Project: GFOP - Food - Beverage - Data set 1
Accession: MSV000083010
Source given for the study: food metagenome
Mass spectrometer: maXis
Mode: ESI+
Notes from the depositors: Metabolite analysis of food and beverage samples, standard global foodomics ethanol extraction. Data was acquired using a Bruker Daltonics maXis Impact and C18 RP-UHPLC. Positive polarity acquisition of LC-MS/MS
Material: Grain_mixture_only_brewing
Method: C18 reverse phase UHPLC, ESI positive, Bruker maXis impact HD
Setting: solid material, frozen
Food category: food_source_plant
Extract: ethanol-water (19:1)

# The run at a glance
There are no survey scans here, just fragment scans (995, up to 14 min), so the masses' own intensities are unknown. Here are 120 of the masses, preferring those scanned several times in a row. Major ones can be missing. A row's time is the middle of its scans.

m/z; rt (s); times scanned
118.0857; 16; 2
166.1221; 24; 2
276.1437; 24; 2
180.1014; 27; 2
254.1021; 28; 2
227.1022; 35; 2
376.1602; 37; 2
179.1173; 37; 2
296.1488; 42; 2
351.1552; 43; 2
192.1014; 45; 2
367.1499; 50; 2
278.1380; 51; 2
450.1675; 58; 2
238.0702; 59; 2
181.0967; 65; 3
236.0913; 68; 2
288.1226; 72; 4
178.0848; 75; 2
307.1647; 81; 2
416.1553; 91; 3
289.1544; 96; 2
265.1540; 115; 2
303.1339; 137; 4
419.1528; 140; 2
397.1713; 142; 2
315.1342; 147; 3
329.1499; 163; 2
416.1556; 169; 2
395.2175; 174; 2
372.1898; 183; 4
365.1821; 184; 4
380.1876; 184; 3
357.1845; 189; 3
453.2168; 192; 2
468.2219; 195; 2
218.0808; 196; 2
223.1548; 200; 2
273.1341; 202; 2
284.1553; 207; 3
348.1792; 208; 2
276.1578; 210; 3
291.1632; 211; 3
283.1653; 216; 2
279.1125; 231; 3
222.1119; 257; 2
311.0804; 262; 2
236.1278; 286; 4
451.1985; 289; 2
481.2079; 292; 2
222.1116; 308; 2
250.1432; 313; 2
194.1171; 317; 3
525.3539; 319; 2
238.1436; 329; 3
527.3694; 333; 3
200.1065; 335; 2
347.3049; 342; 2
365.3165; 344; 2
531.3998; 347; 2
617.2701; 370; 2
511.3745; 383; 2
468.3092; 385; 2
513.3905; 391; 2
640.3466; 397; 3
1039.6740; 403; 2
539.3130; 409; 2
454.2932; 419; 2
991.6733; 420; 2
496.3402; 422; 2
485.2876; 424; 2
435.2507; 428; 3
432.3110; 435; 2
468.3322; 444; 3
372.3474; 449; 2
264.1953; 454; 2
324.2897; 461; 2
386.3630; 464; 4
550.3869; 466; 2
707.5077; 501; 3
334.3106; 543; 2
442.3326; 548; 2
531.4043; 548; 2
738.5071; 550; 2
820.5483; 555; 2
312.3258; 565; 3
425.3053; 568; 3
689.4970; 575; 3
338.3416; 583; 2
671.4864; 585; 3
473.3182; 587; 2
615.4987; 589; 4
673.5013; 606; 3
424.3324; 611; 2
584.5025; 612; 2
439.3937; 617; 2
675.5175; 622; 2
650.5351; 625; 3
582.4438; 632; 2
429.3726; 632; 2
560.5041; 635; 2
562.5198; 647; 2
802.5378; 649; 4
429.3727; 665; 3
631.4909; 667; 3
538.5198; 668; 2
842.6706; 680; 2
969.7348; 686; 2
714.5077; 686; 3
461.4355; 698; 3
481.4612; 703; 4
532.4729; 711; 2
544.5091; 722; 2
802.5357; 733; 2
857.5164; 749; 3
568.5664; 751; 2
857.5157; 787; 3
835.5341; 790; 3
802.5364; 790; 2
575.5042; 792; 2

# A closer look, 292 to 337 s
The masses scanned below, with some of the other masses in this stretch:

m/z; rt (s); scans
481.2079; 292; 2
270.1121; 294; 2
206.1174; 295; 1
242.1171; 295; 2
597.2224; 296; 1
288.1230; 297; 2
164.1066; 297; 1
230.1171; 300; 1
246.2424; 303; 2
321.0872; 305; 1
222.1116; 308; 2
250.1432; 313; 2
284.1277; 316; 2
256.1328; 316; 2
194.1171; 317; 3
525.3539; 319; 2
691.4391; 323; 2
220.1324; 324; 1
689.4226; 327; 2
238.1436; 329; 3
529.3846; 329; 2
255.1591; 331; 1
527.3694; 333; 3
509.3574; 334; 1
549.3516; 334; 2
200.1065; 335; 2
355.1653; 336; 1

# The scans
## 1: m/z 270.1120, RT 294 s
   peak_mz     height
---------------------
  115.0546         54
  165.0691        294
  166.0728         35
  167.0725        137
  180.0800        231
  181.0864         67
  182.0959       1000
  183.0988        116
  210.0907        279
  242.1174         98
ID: Ion C16H16NO3+, likely [M+H]+ of C16H15NO3; structure open. (p = 0.95).
Peak formulas, by exact mass:
242.1174 C15H16NO2+ loss of CO
210.0907 C14H12NO+ loss of C2H4O2
182.0959 C13H12N+ loss of C3H4O3
181.0864 C10H13O3+ loss of C6H3N
180.0800 C13H10N+ loss of C3H6O3
167.0725 C12H9N+•
165.0691 C13H9+ loss of C3H7NO3
115.0546 C9H7+ loss of C7H9NO3

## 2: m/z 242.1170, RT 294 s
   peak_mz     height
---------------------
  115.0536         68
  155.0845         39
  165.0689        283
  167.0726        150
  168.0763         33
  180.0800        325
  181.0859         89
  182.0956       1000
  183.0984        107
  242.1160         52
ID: Ion C15H16NO2+, likely [M+H]+ of C15H15NO2; structure open. (p = 0.95).
Peak formulas, by exact mass:
242.1160 C15H16NO2+ precursor
182.0956 C13H12N+ loss of C2H4O2
180.0800 C13H10N+ loss of C2H6O2
167.0726 C12H9N+•
165.0689 C13H9+ loss of C2H7NO2
115.0536 C9H7+ loss of C6H9NO2

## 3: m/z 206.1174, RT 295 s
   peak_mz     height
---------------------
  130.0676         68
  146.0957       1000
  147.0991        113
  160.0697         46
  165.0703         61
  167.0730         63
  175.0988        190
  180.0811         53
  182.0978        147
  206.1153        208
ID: Ion C12H16NO2+, likely [M+H]+ of C12H15NO2; structure open. (p = 0.93).
Peak formulas, by exact mass:
206.1153 C12H16NO2+ precursor
175.0988 C11H13NO+•
146.0957 C10H12N+ loss of C2H4O2

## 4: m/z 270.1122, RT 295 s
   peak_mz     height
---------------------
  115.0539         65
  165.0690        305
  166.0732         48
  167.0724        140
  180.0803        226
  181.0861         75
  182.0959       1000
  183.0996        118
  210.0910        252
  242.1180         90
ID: Ion C16H16NO3+, likely [M+H]+ of C16H15NO3; structure open. (p = 0.95).
Peak formulas, by exact mass:
242.1180 C15H16NO2+ loss of CO
210.0910 C14H12NO+ loss of C2H4O2
182.0959 C13H12N+ loss of C3H4O3
180.0803 C13H10N+ loss of C3H6O3
167.0724 C12H9N+•
165.0690 C13H9+ loss of C3H7NO3
115.0539 C9H7+ loss of C7H9NO3

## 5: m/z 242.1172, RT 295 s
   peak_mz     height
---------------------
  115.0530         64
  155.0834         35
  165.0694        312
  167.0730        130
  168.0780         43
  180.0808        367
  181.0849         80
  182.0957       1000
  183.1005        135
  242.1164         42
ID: Ion C15H16NO2+, likely [M+H]+ of C15H15NO2; structure open. (p = 0.95).
Peak formulas, by exact mass:
242.1164 C15H16NO2+ precursor
182.0957 C13H12N+ loss of C2H4O2
180.0808 C13H10N+ loss of C2H6O2
167.0730 C12H9N+•
165.0694 C13H9+ loss of C2H7NO2
115.0530 C9H7+ loss of C6H9NO2

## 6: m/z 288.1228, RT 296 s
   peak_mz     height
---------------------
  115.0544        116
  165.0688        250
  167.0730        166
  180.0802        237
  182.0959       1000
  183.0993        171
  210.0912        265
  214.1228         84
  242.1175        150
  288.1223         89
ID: The ion is C16H18NO4+. (p = 1.00).
Peak formulas, by exact mass:
288.1223 C16H18NO4+ precursor
242.1175 C15H16NO2+ loss of CH2O2
214.1228 C14H16NO+ loss of C2H2O3
210.0912 C14H12NO+ loss of C2H6O3
182.0959 C13H12N+ loss of C3H6O4
180.0802 C13H10N+ loss of C3H8O4
167.0730 C12H9N+•
165.0688 C13H9+ loss of C3H9NO4
115.0544 C9H7+ loss of C7H11NO4

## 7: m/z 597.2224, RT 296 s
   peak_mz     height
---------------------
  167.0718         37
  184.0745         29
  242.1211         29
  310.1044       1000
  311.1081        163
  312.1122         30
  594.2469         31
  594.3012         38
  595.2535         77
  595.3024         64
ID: Formula only (level 4): C32H31F3N2O6, [M+H]+.

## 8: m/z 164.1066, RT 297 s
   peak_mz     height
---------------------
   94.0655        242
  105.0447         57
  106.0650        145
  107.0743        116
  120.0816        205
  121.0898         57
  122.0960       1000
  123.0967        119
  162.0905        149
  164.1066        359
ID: Ion C10H14NO+, likely [M+H]+ of C10H13NO; structure open. (p = 0.99).
Peak formulas, by exact mass:
164.1066 C10H14NO+ precursor
122.0960 C8H12N+ loss of C2H2O
106.0650 C7H8N+ loss of C3H6O
94.0655 C6H8N+ loss of C4H6O
Possible structures for C10H13NO [M+H]+ (probability):
13% N-(4-ethylphenyl)acetamide, CCc1ccc(NC(C)=O)cc1
5% N-(3,4-dimethylphenyl)acetamide, CC(=O)Nc1ccc(C)c(C)c1
82% other

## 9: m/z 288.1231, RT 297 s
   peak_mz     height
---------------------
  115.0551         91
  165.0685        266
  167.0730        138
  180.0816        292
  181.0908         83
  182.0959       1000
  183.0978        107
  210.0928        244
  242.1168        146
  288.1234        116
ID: The ion is C16H18NO4+. (p = 1.00).
Peak formulas, by exact mass:
288.1234 C16H18NO4+ precursor
242.1168 C15H16NO2+ loss of CH2O2
182.0959 C13H12N+ loss of C3H6O4
167.0730 C12H9N+•
165.0685 C13H9+ loss of C3H9NO4

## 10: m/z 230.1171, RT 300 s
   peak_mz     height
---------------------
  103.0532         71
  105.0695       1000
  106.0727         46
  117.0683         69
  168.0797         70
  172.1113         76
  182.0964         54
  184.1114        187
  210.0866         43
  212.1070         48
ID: Ion C14H16NO2+, likely [M+H]+ of C14H15NO2; structure open. (p = 0.98).
Peak formulas, by exact mass:
212.1070 C14H14NO+ loss of H2O
184.1114 C13H14N+ loss of CH2O2
182.0964 C13H12N+ loss of CH4O2
172.1113 C12H14N+ loss of C2H2O2
168.0797 C12H10N+ loss of C2H6O2
105.0695 C8H9+ loss of C6H7NO2
103.0532 C8H7+ loss of C6H9NO2
Possible structures for C14H15NO2 [M+H]+ (probability):
21% Ganodine, O=Cc1ccc(CO)n1CCc1ccccc1
3% O=C(CO)c1cccn1CCc1ccccc1 (in silico)
76% other

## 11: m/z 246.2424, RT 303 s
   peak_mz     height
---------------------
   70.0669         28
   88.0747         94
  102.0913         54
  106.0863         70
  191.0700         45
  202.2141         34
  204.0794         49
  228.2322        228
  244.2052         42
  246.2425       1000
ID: Ion C14H32NO2+, likely [M+H]+ of C14H31NO2; structure open. This scan alone may not settle the call. (p = 0.83).
Peak formulas, by exact mass:
246.2425 C14H32NO2+ precursor
228.2322 C14H30NO+ loss of H2O
106.0863 C4H12NO2+ loss of C10H20
102.0913 C5H12NO+ loss of C9H20O
88.0747 C4H10NO+ loss of C10H22O
Possible structures (probability):
20% 3-(undecylamino)propane-1,2-diol, CCCCCCCCCCCNCC(O)CO as [M+H]+
6% Myristic acid, CCCCCCCCCCCCCC(=O)O as [M+NH4]+
74% other

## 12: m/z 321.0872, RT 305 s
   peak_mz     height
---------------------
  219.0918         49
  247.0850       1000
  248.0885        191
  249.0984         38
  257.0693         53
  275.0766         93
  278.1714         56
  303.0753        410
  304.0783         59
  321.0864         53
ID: Losses from the precursor: H2O to 303.0753, C2H2O3 to 247.0850.

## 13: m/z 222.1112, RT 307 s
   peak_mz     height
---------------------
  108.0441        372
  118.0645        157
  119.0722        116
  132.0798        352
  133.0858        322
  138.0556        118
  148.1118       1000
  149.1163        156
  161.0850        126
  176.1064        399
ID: Ion C12H16NO3+, likely [M+H]+ of C12H15NO3; structure open. (p = 0.95).
Peak formulas, by exact mass:
176.1064 C11H14NO+ loss of CH2O2
148.1118 C10H14N+ loss of C2H2O3
132.0798 C9H10N+ loss of C3H6O3
119.0722 C8H9N+•
118.0645 C8H8N+ loss of C4H8O3
108.0441 C6H6NO+ loss of C6H10O2
Possible structures for C12H15NO3 [M+H]+ (probability):
22% CCC(C)C1C(=O)OCc2ccc(C=O)n21
6% CC(C)CC1C(=O)OCc2ccc(C=O)n21
72% other

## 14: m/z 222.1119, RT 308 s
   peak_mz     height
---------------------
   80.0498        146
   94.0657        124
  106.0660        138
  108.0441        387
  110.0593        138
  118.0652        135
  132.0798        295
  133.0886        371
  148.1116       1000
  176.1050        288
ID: Ion C12H16NO3+, likely [M+H]+ of C12H15NO3; structure open. (p = 0.93).
Peak formulas, by exact mass:
148.1116 C10H14N+ loss of C2H2O3
132.0798 C9H10N+ loss of C3H6O3
118.0652 C8H8N+ loss of C4H8O3
110.0593 C6H8NO+ loss of C6H8O2
108.0441 C6H6NO+ loss of C6H10O2
94.0657 C6H8N+ loss of C6H8O3
80.0498 C5H6N+ loss of C7H10O3
Possible structures for C12H15NO3 [M+H]+ (probability):
22% CCC(C)C1C(=O)OCc2ccc(C=O)n21
6% CC(C)CC1C(=O)OCc2ccc(C=O)n21
72% other

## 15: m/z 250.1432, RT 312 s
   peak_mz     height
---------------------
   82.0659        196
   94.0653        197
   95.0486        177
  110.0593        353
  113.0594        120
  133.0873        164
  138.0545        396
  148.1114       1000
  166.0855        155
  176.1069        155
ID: The ion is C14H20NO3+. (p = 0.98).
Peak formulas, by exact mass:
176.1069 C11H14NO+ loss of C3H6O2
166.0855 C9H12NO2+ loss of C5H8O
148.1114 C10H14N+ loss of C4H6O3
138.0545 C7H8NO2+ loss of C7H12O
113.0594 C6H9O2+ loss of C8H11NO
110.0593 C6H8NO+ loss of C8H12O2
95.0486 C6H7O+ loss of C8H13NO2
94.0653 C6H8N+ loss of C8H12O3

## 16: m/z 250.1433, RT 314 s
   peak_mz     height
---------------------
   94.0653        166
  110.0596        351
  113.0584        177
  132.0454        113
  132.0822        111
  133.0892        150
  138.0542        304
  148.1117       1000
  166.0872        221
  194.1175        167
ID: The ion is C14H20NO3+. (p = 0.98).
Peak formulas, by exact mass:
194.1175 C11H16NO2+ loss of C3H4O
148.1117 C10H14N+ loss of C4H6O3
138.0542 C7H8NO2+ loss of C7H12O
133.0892 C9H11N+•
113.0584 C6H9O2+ loss of C8H11NO
110.0596 C6H8NO+ loss of C8H12O2
94.0653 C6H8N+ loss of C8H12O3

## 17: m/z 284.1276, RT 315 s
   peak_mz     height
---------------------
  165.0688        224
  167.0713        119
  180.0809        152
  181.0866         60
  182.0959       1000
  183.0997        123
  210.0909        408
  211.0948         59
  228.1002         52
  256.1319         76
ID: Ion C17H18NO3+, likely [M+H]+ of C17H17NO3; structure open. (p = 0.97).
Peak formulas, by exact mass:
256.1319 C16H18NO2+ loss of CO
228.1002 C14H14NO2+ loss of C3H4O
210.0909 C14H12NO+ loss of C3H6O2
182.0959 C13H12N+ loss of C4H6O3
180.0809 C13H10N+ loss of C4H8O3
165.0688 C13H9+ loss of C4H9NO3

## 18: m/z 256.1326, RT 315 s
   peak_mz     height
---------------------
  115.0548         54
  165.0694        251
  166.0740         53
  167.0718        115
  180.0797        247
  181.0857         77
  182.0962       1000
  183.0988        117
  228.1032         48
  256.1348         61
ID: Ion C16H18NO2+, likely [M+H]+ of C16H17NO2; structure open. (p = 0.93).
Peak formulas, by exact mass:
256.1348 C16H18NO2+ precursor
182.0962 C13H12N+ loss of C3H6O2
180.0797 C13H10N+ loss of C3H8O2
167.0718 C12H9N+•
165.0694 C13H9+ loss of C3H9NO2
115.0548 C9H7+ loss of C7H11NO2

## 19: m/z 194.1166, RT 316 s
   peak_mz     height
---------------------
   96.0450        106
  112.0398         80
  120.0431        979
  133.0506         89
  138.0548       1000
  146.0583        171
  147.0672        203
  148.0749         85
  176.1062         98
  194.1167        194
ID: Ion C11H16NO2+, likely [M+H]+ of C11H15NO2; structure open. (p = 0.96).
Peak formulas, by exact mass:
194.1167 C11H16NO2+ precursor
176.1062 C11H14NO+ loss of H2O
148.0749 C9H10NO+ loss of C2H6O
147.0672 C9H9NO+•
138.0548 C7H8NO2+ loss of C4H8
120.0431 C7H6NO+ loss of C4H10O
112.0398 C5H6NO2+ loss of C6H10
96.0450 C5H6NO+ loss of C6H10O
Possible structures for C11H15NO2 [M+H]+ (probability):
16% Butyl anthranilate, CCCCOC(=O)c1ccccc1N
3% Isobutyl anthranilate, CC(C)COC(=O)c1ccccc1N
81% other

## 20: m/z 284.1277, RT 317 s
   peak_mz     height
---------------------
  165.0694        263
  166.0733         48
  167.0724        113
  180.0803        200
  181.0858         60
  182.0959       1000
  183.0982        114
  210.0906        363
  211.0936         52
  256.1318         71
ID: Ion C17H18NO3+, likely [M+H]+ of C17H17NO3; structure open. (p = 0.97).
Peak formulas, by exact mass:
256.1318 C16H18NO2+ loss of CO
210.0906 C14H12NO+ loss of C3H6O2
182.0959 C13H12N+ loss of C4H6O3
180.0803 C13H10N+ loss of C4H8O3
167.0724 C12H9N+•
165.0694 C13H9+ loss of C4H9NO3

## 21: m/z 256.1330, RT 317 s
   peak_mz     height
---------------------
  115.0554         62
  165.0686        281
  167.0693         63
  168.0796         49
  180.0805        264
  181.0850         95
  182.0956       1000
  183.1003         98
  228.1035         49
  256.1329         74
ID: Ion C16H18NO2+, likely [M+H]+ of C16H17NO2; structure open. (p = 0.93).
Peak formulas, by exact mass:
256.1329 C16H18NO2+ precursor
182.0956 C13H12N+ loss of C3H6O2
180.0805 C13H10N+ loss of C3H8O2
168.0796 C12H10N+ loss of C4H8O2
165.0686 C13H9+ loss of C3H9NO2

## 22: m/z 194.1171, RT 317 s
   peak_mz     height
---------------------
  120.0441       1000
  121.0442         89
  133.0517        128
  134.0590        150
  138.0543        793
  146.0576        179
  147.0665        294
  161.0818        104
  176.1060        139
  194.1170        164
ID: Ion C11H16NO2+, likely [M+H]+ of C11H15NO2; structure open. (p = 0.96).
Peak formulas, by exact mass:
194.1170 C11H16NO2+ precursor
176.1060 C11H14NO+ loss of H2O
147.0665 C9H9NO+•
138.0543 C7H8NO2+ loss of C4H8
134.0590 C8H8NO+ loss of C3H8O
133.0517 C8H7NO+•
120.0441 C7H6NO+ loss of C4H10O
Possible structures for C11H15NO2 [M+H]+ (probability):
16% Butyl anthranilate, CCCCOC(=O)c1ccccc1N
3% Isobutyl anthranilate, CC(C)COC(=O)c1ccccc1N
81% other

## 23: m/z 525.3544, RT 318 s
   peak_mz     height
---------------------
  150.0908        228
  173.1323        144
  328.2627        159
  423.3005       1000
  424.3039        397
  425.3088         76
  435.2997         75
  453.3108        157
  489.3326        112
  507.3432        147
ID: Ion C28H49N2O7+, likely [M+H]+ of C28H48N2O7; structure open. (p = 0.77).
Peak formulas, by exact mass:
507.3432 C28H47N2O6+ loss of H2O
489.3326 C28H45N2O5+ loss of 2 H2O
453.3108 C28H41N2O3+
435.2997 C28H39N2O2+
423.3005 C27H39N2O2+
328.2627 C22H34NO+ loss of C6H15NO6
173.1323 C13H17+
150.0908 C9H12NO+

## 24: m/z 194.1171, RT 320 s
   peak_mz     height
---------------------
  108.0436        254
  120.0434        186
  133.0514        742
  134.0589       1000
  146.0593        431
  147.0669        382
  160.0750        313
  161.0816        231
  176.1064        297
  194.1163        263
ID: Ion C11H16NO2+, likely [M+H]+ of C11H15NO2; structure open. (p = 0.99).
Peak formulas, by exact mass:
194.1163 C11H16NO2+ precursor
176.1064 C11H14NO+ loss of H2O
160.0750 C10H10NO+
147.0669 C9H9NO+•
146.0593 C9H8NO+
134.0589 C8H8NO+ loss of C3H8O
133.0514 C8H7NO+•
120.0434 C7H6NO+ loss of C4H10O
108.0436 C6H6NO+ loss of C5H10O

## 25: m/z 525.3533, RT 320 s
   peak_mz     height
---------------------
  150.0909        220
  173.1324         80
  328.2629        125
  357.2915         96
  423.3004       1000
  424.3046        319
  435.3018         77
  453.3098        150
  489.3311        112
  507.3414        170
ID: Ion C28H49N2O7+, likely [M+H]+ of C28H48N2O7; structure open. (p = 0.77).
Peak formulas, by exact mass:
507.3414 C28H47N2O6+ loss of H2O
489.3311 C28H45N2O5+ loss of 2 H2O
453.3098 C28H41N2O3+
435.3018 C28H39N2O2+
423.3004 C27H39N2O2+
328.2629 C22H34NO+ loss of C6H15NO6
173.1324 C13H17+
150.0909 C9H12NO+

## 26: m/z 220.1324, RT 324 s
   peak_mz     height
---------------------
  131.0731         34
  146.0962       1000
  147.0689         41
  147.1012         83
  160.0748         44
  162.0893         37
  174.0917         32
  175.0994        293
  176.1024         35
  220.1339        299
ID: Ion C13H18NO2+, likely [M+H]+ of C13H17NO2; structure open. (p = 0.86).
Peak formulas, by exact mass:
220.1339 C13H18NO2+ precursor
175.0994 C11H13NO+•
160.0748 C10H10NO+ loss of C3H8O
146.0962 C10H12N+ loss of C3H6O2

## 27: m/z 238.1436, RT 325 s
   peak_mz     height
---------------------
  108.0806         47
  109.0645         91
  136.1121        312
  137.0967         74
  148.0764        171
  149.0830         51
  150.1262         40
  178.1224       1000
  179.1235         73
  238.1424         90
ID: Ion C13H20NO3+, likely [M+H]+ of C13H19NO3; structure open. (p = 0.86).
Peak formulas, by exact mass:
238.1424 C13H20NO3+ precursor
178.1224 C11H16NO+ loss of C2H4O2
137.0967 C9H13O+ loss of C4H7NO2
136.1121 C9H14N+ loss of C4H6O3
109.0645 C7H9O+ loss of C6H11NO2
108.0806 C7H10N+ loss of C6H10O3

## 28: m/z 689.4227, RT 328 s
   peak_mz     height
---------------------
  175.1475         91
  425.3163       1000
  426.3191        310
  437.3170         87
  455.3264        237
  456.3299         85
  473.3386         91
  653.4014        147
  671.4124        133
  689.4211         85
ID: Losses from the precursor: H2O to 671.4124, 2 H2O to 653.4014.

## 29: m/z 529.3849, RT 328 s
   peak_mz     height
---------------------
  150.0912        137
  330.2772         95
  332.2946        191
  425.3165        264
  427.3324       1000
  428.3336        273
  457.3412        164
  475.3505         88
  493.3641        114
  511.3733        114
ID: Best ion formula, uncertain: C28H53N2O7+. (p = 0.69).
Peak formulas, by exact mass:
511.3733 C28H51N2O6+ loss of H2O
493.3641 C28H49N2O5+ loss of 2 H2O
475.3505 C28H47N2O4+ loss of 3 H2O
457.3412 C28H45N2O3+
427.3324 C27H43N2O2+
425.3165 C27H41N2O2+
332.2946 C22H38NO+ loss of C6H15NO6
150.0912 C9H12NO+

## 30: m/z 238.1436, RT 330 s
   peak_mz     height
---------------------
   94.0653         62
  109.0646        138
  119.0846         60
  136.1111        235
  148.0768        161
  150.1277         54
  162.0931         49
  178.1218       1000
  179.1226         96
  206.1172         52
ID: Ion C13H20NO3+, likely [M+H]+ of C13H19NO3; structure open. (p = 0.84).
Peak formulas, by exact mass:
206.1172 C12H16NO2+ loss of CH4O
178.1218 C11H16NO+ loss of C2H4O2
150.1277 C10H16N+ loss of C3H4O3
136.1111 C9H14N+ loss of C4H6O3
119.0846 C9H11+ loss of C4H9NO3
109.0646 C7H9O+ loss of C6H11NO2
94.0653 C6H8N+ loss of C7H12O3

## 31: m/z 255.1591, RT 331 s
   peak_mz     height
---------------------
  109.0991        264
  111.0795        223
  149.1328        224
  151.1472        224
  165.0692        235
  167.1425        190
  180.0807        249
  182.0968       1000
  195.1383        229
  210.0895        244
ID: The ion is C14H23O4+. This scan alone may not settle the call. Some main peaks are unassigned, so the spectrum may be mixed.

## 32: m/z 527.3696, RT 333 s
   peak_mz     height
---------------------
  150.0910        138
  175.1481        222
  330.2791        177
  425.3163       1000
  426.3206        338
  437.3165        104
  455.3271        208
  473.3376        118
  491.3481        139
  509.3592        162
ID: Ion C28H51N2O7+, likely [M+H]+ of C28H50N2O7; structure open. (p = 0.85).
Peak formulas, by exact mass:
509.3592 C28H49N2O6+ loss of H2O
491.3481 C28H47N2O5+ loss of 2 H2O
473.3376 C28H45N2O4+ loss of 3 H2O
455.3271 C28H43N2O3+
437.3165 C28H41N2O2+
425.3163 C27H41N2O2+
330.2791 C22H36NO+ loss of C6H15NO6
175.1481 C13H19+
150.0910 C9H12NO+

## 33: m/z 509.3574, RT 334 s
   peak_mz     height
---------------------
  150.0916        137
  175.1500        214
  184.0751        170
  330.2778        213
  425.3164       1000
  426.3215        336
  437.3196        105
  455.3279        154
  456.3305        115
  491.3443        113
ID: Appears at about the same time as scan 32, and together they fit one molecule, C28H50N2O7, as [M+H]+ there and [M+H-H2O]+ here. The ion is then C28H49N2O6+.
Peak formulas, by exact mass:
491.3443 C28H47N2O5+ loss of H2O
456.3305 C25H46NO6+ loss of C3H3N
455.3279 C28H43N2O3+ loss of 3 H2O
425.3164 C27H41N2O2+
330.2778 C22H36NO+ loss of C6H13NO5
184.0751 C12H10NO+
150.0916 C9H12NO+

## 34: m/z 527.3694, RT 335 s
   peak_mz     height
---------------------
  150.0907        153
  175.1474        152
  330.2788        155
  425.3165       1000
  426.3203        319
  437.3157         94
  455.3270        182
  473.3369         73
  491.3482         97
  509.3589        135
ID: Ion C28H51N2O7+, likely [M+H]+ of C28H50N2O7; structure open. (p = 0.86).
Peak formulas, by exact mass:
509.3589 C28H49N2O6+ loss of H2O
491.3482 C28H47N2O5+ loss of 2 H2O
473.3369 C28H45N2O4+ loss of 3 H2O
455.3270 C28H43N2O3+
437.3157 C28H41N2O2+
425.3165 C27H41N2O2+
330.2788 C22H36NO+ loss of C6H15NO6
175.1474 C13H19+
150.0907 C9H12NO+

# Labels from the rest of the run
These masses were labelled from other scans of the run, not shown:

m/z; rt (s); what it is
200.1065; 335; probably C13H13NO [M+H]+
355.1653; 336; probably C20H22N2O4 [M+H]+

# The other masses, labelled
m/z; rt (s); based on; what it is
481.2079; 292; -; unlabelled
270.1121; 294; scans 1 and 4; probably C16H15NO3 [M+H]+
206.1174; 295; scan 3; probably C12H15NO2 [M+H]+
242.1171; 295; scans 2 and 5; probably C15H15NO2 [M+H]+
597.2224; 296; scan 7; probably C32H31F3N2O6 [M+H]+
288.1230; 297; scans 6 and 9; C16H18NO4+
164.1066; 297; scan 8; probably C10H13NO [M+H]+
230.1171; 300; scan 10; probably C14H15NO2 [M+H]+
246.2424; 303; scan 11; probably C14H31NO2 [M+H]+
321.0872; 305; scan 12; unlabelled
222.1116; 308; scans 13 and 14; probably C12H15NO3 [M+H]+
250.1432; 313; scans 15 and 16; C14H20NO3+
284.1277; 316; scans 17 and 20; probably C17H17NO3 [M+H]+
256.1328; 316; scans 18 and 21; probably C16H17NO2 [M+H]+
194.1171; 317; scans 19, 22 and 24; probably C11H15NO2 [M+H]+
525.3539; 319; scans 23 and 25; probably C28H48N2O7 [M+H]+
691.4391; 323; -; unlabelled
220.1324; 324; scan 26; probably C13H17NO2 [M+H]+
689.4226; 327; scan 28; unlabelled
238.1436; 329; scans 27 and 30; probably C13H19NO3 [M+H]+
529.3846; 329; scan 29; tentatively C28H53N2O7+
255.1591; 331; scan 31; probably C14H23O4+ (the spectrum may be mixed)
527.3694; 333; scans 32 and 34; probably C28H50N2O7 [M+H]+
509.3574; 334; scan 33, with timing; probably [M+H-H2O]+ of the molecule that gives 527.3694 (C28H50N2O7)
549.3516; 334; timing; probably [M+Na]+ of the molecule that gives 527.3694 (C28H50N2O7)

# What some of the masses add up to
- At 333 s, 3 masses probably come from one molecule, C28H50N2O7: 527.3694 [M+H]+, 549.3516 [M+Na]+ and 509.3574 [M+H-H2O]+.